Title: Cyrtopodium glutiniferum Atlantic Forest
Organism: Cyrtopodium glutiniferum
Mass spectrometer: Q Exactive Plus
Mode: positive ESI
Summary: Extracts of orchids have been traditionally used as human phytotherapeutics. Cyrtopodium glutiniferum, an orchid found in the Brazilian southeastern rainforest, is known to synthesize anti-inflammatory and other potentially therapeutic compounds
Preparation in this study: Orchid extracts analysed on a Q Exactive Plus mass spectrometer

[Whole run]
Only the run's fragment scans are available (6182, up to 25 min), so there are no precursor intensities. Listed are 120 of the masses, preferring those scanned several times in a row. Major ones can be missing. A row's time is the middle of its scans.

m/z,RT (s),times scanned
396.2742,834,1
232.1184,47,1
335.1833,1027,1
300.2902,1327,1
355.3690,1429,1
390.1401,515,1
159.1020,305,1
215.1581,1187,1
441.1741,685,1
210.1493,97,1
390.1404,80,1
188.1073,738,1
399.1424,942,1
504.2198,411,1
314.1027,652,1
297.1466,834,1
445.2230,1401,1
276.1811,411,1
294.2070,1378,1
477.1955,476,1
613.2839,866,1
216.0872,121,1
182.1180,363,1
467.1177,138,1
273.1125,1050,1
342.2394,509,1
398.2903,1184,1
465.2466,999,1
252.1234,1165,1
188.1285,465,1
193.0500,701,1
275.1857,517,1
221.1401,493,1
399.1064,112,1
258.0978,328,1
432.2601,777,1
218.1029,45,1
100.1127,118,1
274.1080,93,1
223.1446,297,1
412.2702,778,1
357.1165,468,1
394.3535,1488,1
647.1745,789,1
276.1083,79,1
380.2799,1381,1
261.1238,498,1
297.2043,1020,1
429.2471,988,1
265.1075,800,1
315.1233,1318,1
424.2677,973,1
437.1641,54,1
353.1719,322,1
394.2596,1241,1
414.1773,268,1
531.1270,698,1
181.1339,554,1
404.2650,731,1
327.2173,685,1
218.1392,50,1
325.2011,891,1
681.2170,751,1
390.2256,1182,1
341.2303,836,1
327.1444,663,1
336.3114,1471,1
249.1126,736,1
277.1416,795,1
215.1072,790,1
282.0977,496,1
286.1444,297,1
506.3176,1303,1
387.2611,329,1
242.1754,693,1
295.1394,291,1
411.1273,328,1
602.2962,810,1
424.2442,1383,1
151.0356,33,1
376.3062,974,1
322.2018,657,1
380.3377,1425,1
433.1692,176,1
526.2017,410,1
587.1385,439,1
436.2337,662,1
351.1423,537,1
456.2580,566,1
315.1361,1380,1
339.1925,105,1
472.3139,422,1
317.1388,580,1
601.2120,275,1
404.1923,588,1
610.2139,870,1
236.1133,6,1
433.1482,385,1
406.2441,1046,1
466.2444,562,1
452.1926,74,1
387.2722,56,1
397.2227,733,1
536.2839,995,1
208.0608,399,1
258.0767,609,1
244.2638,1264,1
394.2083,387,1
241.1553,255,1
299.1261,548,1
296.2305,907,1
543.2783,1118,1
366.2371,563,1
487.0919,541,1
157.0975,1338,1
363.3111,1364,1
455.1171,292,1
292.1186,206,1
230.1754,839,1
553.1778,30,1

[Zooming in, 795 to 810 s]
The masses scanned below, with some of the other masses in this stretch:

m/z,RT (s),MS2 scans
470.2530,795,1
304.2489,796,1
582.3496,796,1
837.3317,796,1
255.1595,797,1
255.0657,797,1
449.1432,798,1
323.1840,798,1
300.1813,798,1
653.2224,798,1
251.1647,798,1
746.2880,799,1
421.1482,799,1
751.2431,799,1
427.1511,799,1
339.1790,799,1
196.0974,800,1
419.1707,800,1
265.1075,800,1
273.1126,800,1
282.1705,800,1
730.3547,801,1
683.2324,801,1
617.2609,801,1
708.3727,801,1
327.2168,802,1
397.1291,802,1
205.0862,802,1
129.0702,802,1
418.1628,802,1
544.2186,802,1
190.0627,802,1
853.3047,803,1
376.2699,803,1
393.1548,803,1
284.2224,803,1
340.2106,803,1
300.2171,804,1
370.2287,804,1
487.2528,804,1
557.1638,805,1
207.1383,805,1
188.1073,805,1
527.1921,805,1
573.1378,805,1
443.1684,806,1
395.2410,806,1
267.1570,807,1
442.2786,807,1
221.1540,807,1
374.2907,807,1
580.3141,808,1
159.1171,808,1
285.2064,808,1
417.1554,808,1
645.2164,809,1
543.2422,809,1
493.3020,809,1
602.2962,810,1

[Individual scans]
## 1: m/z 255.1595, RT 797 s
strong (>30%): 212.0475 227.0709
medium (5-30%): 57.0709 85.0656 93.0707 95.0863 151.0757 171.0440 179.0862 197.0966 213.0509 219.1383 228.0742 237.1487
Likely formula C14H22O4 ([M+H]+, ion C14H23O4+). Much of the strong signal is not assigned to this ion.

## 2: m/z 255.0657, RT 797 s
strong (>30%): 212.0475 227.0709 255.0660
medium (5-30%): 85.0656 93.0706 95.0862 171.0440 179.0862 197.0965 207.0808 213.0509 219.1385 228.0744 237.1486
Ion formula C15H11O4+; adduct and structure open. (p = 0.98).
Fragment ions:
171.0440 = C11H7O2+
212.0475 = C13H8O3+•
227.0709 = C14H11O3+
255.0660 = C15H11O4+ precursor

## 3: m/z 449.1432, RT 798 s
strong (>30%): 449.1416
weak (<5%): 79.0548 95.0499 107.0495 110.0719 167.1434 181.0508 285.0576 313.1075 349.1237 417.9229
Ion formula probably C20H26NaO10+. This ion alone may not settle the call.

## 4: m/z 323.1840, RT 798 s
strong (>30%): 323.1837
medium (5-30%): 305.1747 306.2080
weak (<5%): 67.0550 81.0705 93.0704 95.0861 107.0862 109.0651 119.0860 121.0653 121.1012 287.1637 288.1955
Likely formula C16H28O5 ([M+Na]+, ion C16H28NaO5+). (p = 0.89).
Fragment ions:
67.0550 = C5H7+
81.0705 = C6H9+
93.0704 = C7H9+
95.0861 = C7H11+
107.0862 = C8H11+
109.0651 = C7H9O+
119.0860 = C9H11+
121.0653 = C8H9O+
121.1012 = C9H13+
305.1747 = C16H26NaO4+
323.1837 = C16H28NaO5+ precursor

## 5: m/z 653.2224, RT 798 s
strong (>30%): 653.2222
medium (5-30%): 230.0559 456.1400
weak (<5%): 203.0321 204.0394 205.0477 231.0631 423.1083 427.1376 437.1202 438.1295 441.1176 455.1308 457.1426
Likely formula C32H38O13 ([M+Na]+, ion C32H38NaO13+).

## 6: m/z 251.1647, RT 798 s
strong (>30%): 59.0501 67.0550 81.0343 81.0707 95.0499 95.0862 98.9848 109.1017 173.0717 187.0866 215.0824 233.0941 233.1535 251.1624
Ion formula C15H23O3+; adduct and structure open. (p = 1.00).
Fragment ions:
59.0501 = C3H7O+
67.0550 = C5H7+
81.0343 = C5H5O+
81.0707 = C6H9+
95.0499 = C6H7O+
95.0862 = C7H11+
109.1017 = C8H13+

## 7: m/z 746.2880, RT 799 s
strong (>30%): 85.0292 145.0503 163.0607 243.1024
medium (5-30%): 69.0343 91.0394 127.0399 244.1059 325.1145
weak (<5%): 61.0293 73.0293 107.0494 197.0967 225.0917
Likely formula C33H44O18 ([M+NH4]+, ion C33H48NO18+). (p = 0.99). Likely class: Stilbenes.
Fragment ions:
69.0343 = C4H5O+
73.0293 = C3H5O2+
85.0292 = C4H5O2+
91.0394 = C3H7O3+
107.0494 = C7H7O+
127.0399 = C6H7O3+
145.0503 = C6H9O4+
163.0607 = C6H11O5+
225.0917 = C15H13O2+
243.1024 = C15H15O3+
325.1145 = C12H21O10+

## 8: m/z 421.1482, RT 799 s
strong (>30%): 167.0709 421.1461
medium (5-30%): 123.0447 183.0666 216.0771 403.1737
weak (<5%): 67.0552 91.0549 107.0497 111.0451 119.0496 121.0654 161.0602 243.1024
Low-mass fragments fit 123.0447 C7H7O2+, 121.0654 C8H9O+, 111.0451 C6H7O2+, 107.0497 C7H7O+, 91.0549 C7H7+. Tentative formulas, best first: C19H26NaO9+, score 0.19.

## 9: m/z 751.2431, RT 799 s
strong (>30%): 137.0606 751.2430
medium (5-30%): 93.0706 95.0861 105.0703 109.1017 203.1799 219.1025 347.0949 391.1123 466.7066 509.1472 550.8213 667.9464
Elutes with scan 7, and together they fit one molecule, C33H44O18, as [M+NH4]+ there and [M+Na]+ here. That would make the ion C33H44NaO18+.
Fragment ions:
93.0706 = C7H9+
95.0861 = C7H11+
105.0703 = C8H9+
109.1017 = C8H13+
137.0606 = C8H9O2+
203.1799 = C15H23+
219.1025 = C13H15O3+
751.2430 = C33H44NaO18+ precursor

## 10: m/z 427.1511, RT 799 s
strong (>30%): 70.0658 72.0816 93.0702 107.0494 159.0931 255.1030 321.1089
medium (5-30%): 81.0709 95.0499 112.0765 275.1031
Likely formula C22H22N2O7 ([M+H]+, ion C22H23N2O7+). (p = 0.88). Likely class: Carboxylic acids and derivatives.
Fragment ions:
70.0658 = C4H8N+
72.0816 = C4H10N+
81.0709 = C6H9+
93.0702 = C7H9+
95.0499 = C6H7O+
107.0494 = C7H7O+
112.0765 = C6H10NO+
159.0931 = C10H11N2+
255.1030 = C16H15O3+
321.1089 = C15H17N2O6+

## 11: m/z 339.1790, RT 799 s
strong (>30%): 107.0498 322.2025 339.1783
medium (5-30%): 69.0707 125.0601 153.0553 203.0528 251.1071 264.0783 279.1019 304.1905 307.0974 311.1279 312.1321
Low-mass fragments fit 153.0553 C8H9O3+, 125.0601 C7H9O2+, 107.0498 C7H7O+, 69.0707 C5H9+.

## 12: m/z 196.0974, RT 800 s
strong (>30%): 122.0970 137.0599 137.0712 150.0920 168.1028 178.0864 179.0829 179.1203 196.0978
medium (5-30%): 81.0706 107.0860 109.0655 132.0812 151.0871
Ion formula C10H14NO3+; adduct and structure open. This scan alone may not settle the call. (p = 0.97).
Fragment ions:
81.0706 = C6H9+
107.0860 = C8H11+
109.0655 = C7H9O+
122.0970 = C8H12N+
132.0812 = C9H10N+
137.0599 = C8H9O2+
150.0920 = C9H12NO+
168.1028 = C9H14NO2+
178.0864 = C10H12NO2+
196.0978 = C10H14NO3+ precursor

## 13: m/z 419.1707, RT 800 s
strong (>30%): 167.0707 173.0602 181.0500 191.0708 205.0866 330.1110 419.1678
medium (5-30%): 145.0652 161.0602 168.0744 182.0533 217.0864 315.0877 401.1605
syringaresinol, COc1cc(C2OCC3C(c4cc(OC)c(O)c(OC)c4)OCC23)cc(OC)c1O or a close isomer (C22H26O8, [M+H]+). (p = 0.91).
Fragment ions:
145.0652 = C10H9O+
161.0602 = C10H9O2+
167.0707 = C9H11O3+
173.0602 = C11H9O2+
181.0500 = C9H9O4+
191.0708 = C11H11O3+
205.0866 = C12H13O3+
217.0864 = C13H13O3+
315.0877 = C17H15O6+
330.1110 = C18H18O6+•
401.1605 = C22H25O7+
419.1678 = C22H27O8+ precursor
Structure candidates for C22H26O8 [M+H]+, most likely first:
syringaresinol, COc1cc(C2OCC3C(c4cc(OC)c(O)c(OC)c4)OCC23)cc(OC)c1O (0.25)
none of these (0.75)

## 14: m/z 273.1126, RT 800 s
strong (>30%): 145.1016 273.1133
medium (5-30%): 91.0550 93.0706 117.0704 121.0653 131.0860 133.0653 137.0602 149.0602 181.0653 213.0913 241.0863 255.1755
Likely formula C16H16O4 ([M+H]+, ion C16H17O4+). (p = 0.84).
Fragment ions:
91.0550 = C7H7+
93.0706 = C7H9+
117.0704 = C9H9+
121.0653 = C8H9O+
131.0860 = C10H11+
133.0653 = C9H9O+
137.0602 = C8H9O2+
145.1016 = C11H13+
149.0602 = C9H9O2+
181.0653 = C13H9O+
213.0913 = C14H13O2+
241.0863 = C15H13O3+
273.1133 = C16H17O4+ precursor

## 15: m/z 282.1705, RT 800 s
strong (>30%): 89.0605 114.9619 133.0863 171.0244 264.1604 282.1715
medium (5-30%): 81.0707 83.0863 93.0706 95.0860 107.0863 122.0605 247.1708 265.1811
Ion formula C15H24NO4+; adduct and structure open. (p = 1.00).
Fragment ions:
81.0707 = C6H9+
83.0863 = C6H11+
93.0706 = C7H9+
95.0860 = C7H11+
107.0863 = C8H11+
122.0605 = C7H8NO+
264.1604 = C15H22NO3+
282.1715 = C15H24NO4+ precursor

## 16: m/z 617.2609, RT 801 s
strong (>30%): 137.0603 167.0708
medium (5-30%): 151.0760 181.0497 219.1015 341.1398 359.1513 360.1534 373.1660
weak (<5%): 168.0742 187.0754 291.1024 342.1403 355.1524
Likely formula C32H40O12 ([M+H]+, ion C32H41O12+). (p = 0.98).
Fragment ions:
137.0603 = C8H9O2+
151.0760 = C9H11O2+
167.0708 = C9H11O3+
181.0497 = C9H9O4+
187.0754 = C12H11O2+
291.1024 = C19H15O3+
341.1398 = C20H21O5+
359.1513 = C20H23O6+
373.1660 = C21H25O6+

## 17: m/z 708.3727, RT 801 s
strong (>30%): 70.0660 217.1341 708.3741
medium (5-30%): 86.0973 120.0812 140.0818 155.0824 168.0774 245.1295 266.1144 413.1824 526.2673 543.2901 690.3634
Ion formula probably C36H50N7O8+. (p = 0.51).
Fragment ions:
70.0660 = C4H8N+
86.0973 = C5H12N+
120.0812 = C8H10N+
140.0818 = C6H10N3O+
155.0824 = C7H11N2O2+
168.0774 = C7H10N3O2+
217.1341 = C13H17N2O+
245.1295 = C14H17N2O2+
266.1144 = C12H16N3O4+
526.2673 = C27H36N5O6+
690.3634 = C36H48N7O7+
708.3741 = C36H50N7O8+ precursor

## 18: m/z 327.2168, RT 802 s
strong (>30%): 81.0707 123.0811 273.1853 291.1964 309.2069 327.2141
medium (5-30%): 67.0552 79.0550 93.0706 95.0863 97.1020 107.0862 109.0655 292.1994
Mass differences fit H2O to 309.2069, 2 H2O to 291.1964, 3 H2O to 273.1853. Low-mass fragments fit 123.0811 C8H11O+, 109.0655 C7H9O+, 107.0862 C8H11+, 97.1020 C7H13+, 95.0863 C7H11+, 93.0706 C7H9+, 81.0707 C6H9+, 79.0550 C6H7+.

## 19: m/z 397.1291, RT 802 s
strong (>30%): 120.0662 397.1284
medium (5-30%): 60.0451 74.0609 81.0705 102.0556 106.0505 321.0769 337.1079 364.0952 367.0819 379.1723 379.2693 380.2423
Ion formula probably C22H21O7+.

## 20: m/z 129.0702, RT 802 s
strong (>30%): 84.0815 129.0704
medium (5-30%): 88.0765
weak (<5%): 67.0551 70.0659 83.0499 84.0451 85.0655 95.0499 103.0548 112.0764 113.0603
Unassigned.

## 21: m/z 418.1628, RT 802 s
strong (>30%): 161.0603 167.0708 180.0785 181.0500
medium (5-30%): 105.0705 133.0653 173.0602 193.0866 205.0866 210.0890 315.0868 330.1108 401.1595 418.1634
Low-mass fragments fit 105.0705 C8H9+.

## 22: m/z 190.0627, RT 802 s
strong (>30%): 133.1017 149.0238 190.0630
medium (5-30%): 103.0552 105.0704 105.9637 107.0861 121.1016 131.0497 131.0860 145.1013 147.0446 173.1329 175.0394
Low-mass fragments fit 149.0238 C8H5O3+, 107.0861 C8H11+.

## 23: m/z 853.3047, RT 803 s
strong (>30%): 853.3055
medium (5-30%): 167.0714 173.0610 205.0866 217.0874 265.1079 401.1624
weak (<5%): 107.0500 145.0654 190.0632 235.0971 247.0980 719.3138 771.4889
Low-mass fragments fit 167.0714 C9H11O3+, 107.0500 C7H7O+.

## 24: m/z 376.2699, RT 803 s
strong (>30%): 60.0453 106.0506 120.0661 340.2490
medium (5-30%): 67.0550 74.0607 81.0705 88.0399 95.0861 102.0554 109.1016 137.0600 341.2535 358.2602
Likely formula C19H37NO6 ([M+H]+, ion C19H38NO6+). (p = 0.97).
Fragment ions:
60.0453 = C2H6NO+
67.0550 = C5H7+
74.0607 = C3H8NO+
81.0705 = C6H9+
88.0399 = C3H6NO2+
95.0861 = C7H11+
102.0554 = C4H8NO2+
106.0506 = C3H8NO3+
109.1016 = C8H13+
120.0661 = C4H10NO3+
137.0600 = C8H9O2+
340.2490 = C19H34NO4+
358.2602 = C19H36NO5+

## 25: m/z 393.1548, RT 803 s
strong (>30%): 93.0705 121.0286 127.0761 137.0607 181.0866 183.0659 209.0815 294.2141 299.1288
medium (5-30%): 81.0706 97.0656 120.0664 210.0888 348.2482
Likely formula C20H24O8 ([M+H]+, ion C20H25O8+). (p = 0.77).
Fragment ions:
81.0706 = C6H9+
93.0705 = C7H9+
97.0656 = C6H9O+
121.0286 = C7H5O2+
127.0761 = C7H11O2+
137.0607 = C8H9O2+
181.0866 = C10H13O3+
183.0659 = C9H11O4+
209.0815 = C11H13O4+
299.1288 = C18H19O4+

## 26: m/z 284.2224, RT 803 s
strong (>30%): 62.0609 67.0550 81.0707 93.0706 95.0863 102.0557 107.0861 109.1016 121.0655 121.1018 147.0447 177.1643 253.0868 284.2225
Ion formula C16H30NO3+; adduct and structure open. (p = 1.00).
Fragment ions:
62.0609 = C2H8NO+
67.0550 = C5H7+
81.0707 = C6H9+
93.0706 = C7H9+
95.0863 = C7H11+
102.0557 = C4H8NO2+
107.0861 = C8H11+
109.1016 = C8H13+
121.0655 = C8H9O+
121.1018 = C9H13+
177.1643 = C13H21+
284.2225 = C16H30NO3+ precursor

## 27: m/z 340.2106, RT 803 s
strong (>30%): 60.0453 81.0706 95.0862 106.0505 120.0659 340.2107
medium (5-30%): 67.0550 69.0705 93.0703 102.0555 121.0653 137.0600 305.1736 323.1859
Ion formula probably C16H31NNaO5+. This ion alone may not settle the call. (p = 0.67).
Fragment ions:
60.0453 = C2H6NO+
67.0550 = C5H7+
69.0705 = C5H9+
81.0706 = C6H9+
93.0703 = C7H9+
95.0862 = C7H11+
102.0555 = C4H8NO2+
106.0505 = C3H8NO3+
120.0659 = C4H10NO3+
121.0653 = C8H9O+
137.0600 = C8H9O2+
340.2107 = C16H31NNaO5+ precursor

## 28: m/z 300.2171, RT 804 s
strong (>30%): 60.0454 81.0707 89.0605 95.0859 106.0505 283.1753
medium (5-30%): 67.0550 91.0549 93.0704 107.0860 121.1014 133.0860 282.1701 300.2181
Probably FA 13:1 amide of serine, C16H29NO4, as [M+H]+. (p = 0.80).
Fragment ions:
60.0454 = C2H6NO+
67.0550 = C5H7+
81.0707 = C6H9+
91.0549 = C7H7+
93.0704 = C7H9+
95.0859 = C7H11+
106.0505 = C3H8NO3+
107.0860 = C8H11+
121.1014 = C9H13+
300.2181 = C16H30NO4+ precursor

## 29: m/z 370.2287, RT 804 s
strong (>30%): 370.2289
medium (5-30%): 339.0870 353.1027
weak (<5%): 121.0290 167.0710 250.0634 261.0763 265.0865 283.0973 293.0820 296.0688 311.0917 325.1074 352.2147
Unknown.

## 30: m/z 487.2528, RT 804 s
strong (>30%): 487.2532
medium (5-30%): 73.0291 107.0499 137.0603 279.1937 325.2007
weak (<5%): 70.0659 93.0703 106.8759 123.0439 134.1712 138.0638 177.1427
Mass differences fit C6H10O5 to 325.2007. Low-mass fragments fit 107.0499 C7H7O+, 93.0703 C7H9+, 73.0291 C3H5O2+, 70.0659 C4H8N+.

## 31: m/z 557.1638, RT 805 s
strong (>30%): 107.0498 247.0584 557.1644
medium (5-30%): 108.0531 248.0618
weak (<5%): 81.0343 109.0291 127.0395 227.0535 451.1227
Tentatively CC(=O)OCC1OC(Oc2ccc(COC(=O)C(O)(CC(=O)O)Cc3ccccc3)cc2)C(O)C(O)C1O or a related isomer (C26H30O12, [M+Na]+). (p = 0.52).
Fragment ions:
107.0498 = C7H7O+
109.0291 = C6H5O2+
247.0584 = C11H12NaO5+
557.1644 = C26H30NaO12+ precursor

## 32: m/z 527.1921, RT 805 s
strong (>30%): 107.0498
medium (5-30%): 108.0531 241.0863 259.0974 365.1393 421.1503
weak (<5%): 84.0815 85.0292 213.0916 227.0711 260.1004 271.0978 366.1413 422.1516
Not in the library, but it fragments like a known compound (COc1ccc(CCC(=O)c2c(O)cc(O)cc2OC2OC(CO)C(O)C(O)C2O)cc1) offset by +76.0313 = +C6H4. That gives C28H30O10 ([M+H]+). The scaffold is a hypothesis.
Fragment ions:
85.0292 = C4H5O2+
107.0498 = C7H7O+
213.0916 = C14H13O2+
241.0863 = C15H13O3+
259.0974 = C15H15O4+
271.0978 = C16H15O4+
365.1393 = C22H21O5+

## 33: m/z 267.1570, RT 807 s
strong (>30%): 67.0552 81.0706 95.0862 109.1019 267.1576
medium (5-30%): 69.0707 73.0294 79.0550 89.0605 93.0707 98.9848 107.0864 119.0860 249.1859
Ion formula probably C13H24NaO4+. The call may need more than this one scan. (p = 0.73).
Fragment ions:
67.0552 = C5H7+
69.0707 = C5H9+
73.0294 = C3H5O2+
79.0550 = C6H7+
81.0706 = C6H9+
89.0605 = C4H9O2+
93.0707 = C7H9+
95.0862 = C7H11+
107.0864 = C8H11+
109.1019 = C8H13+
119.0860 = C9H11+
267.1576 = C13H24NaO4+ precursor
Structure candidates for C13H24O4 [M+Na]+, most likely first:
Brassylic acid, O=C(O)CCCCCCCCCCCC(=O)O (0.14)
12-methoxy-12-oxododecanoic acid, COC(=O)CCCCCCCCCCC(=O)O (0.03)
none of these (0.83)

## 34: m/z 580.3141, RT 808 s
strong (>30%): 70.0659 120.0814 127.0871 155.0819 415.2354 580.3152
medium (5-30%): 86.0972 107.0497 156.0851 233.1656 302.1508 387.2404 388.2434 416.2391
Likely formula C31H41N5O6 ([M+H]+, ion C31H42N5O6+). (p = 0.99). Likely class: Polypeptides.
Fragment ions:
70.0659 = C4H8N+
86.0972 = C5H12N+
107.0497 = C7H7O+
120.0814 = C8H10N+
127.0871 = C6H11N2O+
155.0819 = C7H11N2O2+
233.1656 = C14H21N2O+
302.1508 = C16H20N3O3+
387.2404 = C21H31N4O3+
415.2354 = C22H31N4O4+
580.3152 = C31H42N5O6+ precursor
Structure candidates for C31H41N5O6 [M+H]+, most likely first:
CCC(C)C(NC(=O)C(Cc1ccccc1)NC(=O)C1CCCN1C(=O)CN)C(=O)NC(Cc1ccccc1)C(=O)O (in silico) (0.12)
none of these (0.88)

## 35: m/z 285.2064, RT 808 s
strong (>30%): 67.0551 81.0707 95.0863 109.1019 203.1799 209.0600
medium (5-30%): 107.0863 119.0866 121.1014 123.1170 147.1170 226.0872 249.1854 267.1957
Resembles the [M+H]+ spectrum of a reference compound (O=C(O)CCCCCCCCCCC(=O)CCCCC(=O)O, m/z 315.2166); the precursor differs by -CH2O. Ion C16H29O4+, neutral C16H28O4. Treat the relationship as a lead only.
Fragment ions:
67.0551 = C5H7+
81.0707 = C6H9+
95.0863 = C7H11+
107.0863 = C8H11+
109.1019 = C8H13+
119.0866 = C9H11+
121.1014 = C9H13+
123.1170 = C9H15+
147.1170 = C11H15+
203.1799 = C15H23+
249.1854 = C16H25O2+

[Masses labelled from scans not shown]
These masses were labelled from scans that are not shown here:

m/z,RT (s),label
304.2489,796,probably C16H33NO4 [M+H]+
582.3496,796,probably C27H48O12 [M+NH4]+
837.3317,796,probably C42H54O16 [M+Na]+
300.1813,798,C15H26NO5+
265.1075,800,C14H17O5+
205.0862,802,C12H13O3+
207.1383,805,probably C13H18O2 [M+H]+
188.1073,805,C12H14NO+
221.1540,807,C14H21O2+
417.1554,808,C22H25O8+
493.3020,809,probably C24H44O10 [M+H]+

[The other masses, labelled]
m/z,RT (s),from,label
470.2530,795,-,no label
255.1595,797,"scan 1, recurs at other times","probably C14H22O4 [M+H]+ (the spectrum may be mixed) (perhaps background, or a peak's tail)"
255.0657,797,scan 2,C15H11O4+
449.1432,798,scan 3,tentatively C20H26NaO10+
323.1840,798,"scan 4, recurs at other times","probably C16H28O5 [M+Na]+ (perhaps background, or a peak's tail)"
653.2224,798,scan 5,probably C32H38O13 [M+Na]+
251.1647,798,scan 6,C15H23O3+
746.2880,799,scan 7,probably C33H44O18 [M+NH4]+
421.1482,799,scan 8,no label
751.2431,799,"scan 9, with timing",probably [M+Na]+ of the molecule that gives 746.2880 (C33H44O18)
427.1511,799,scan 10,probably C22H22N2O7 [M+H]+
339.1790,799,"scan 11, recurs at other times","no label (perhaps background, or a peak's tail)"
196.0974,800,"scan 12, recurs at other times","probably C10H14NO3+ (perhaps background, or a peak's tail)"
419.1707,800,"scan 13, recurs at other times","syringaresinol or an isomer, C22H26O8 [M+H]+ (perhaps background, or a peak's tail)"
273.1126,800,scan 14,probably C16H16O4 [M+H]+
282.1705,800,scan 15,C15H24NO4+
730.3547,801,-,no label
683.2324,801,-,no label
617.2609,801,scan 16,probably C32H40O12 [M+H]+
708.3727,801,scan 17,tentatively C36H50N7O8+
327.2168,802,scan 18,no label
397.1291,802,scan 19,tentatively C22H21O7+
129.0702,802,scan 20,no label
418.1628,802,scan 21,no label
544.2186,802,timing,probably [M+NH4]+ of the molecule that gives 527.1921 (C28H30O10)
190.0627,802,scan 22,no label
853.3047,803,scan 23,no label
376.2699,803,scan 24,probably C19H37NO6 [M+H]+
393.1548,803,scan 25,probably C20H24O8 [M+H]+
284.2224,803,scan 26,C16H30NO3+
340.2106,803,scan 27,tentatively C16H31NNaO5+
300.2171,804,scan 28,"likely FA 13:1 amide of serine, C16H29NO4 [M+H]+"
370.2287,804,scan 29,no label
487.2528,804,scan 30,no label
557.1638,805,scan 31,"tentatively CC(=O)OCC1OC(Oc2ccc(COC(=O)C(O)(CC(=O)O)Cc3ccccc3)cc2)C(O)C(O)C1O or an isomer, C26H30O12 [M+Na]+"
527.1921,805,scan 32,probably C28H30O10 [M+H]+
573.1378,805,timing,probably [M+K]+ of the molecule that gives 557.1638 (C26H30O12)
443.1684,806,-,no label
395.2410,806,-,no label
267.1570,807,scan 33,tentatively C13H24NaO4+
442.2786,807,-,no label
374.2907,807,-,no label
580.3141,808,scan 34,probably C31H41N5O6 [M+H]+
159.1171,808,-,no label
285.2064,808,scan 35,probably C16H28O4 [M+H]+
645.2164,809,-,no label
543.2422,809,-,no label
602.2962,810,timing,probably [M+Na]+ of the molecule that gives 580.3141 (C31H41N5O6)

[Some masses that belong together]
- At 799 s, 2 masses probably come from one molecule, C33H44O18: 746.2880 [M+NH4]+ and 751.2431 [M+Na]+.
- At 805 s, 2 masses probably come from one molecule, tentatively CC(=O)OCC1OC(Oc2ccc(COC(=O)C(O)(CC(=O)O)Cc3ccccc3)cc2)C(O)C(O)C1O or an isomer (C26H30O12): 557.1638 [M+Na]+ and 573.1378 [M+K]+.
- At 805 s, 2 masses probably come from one molecule, C28H30O10: 527.1921 [M+H]+ and 544.2186 [M+NH4]+.
- At 808 s, 2 masses probably come from one molecule, C31H41N5O6: 580.3141 [M+H]+ and 602.2962 [M+Na]+.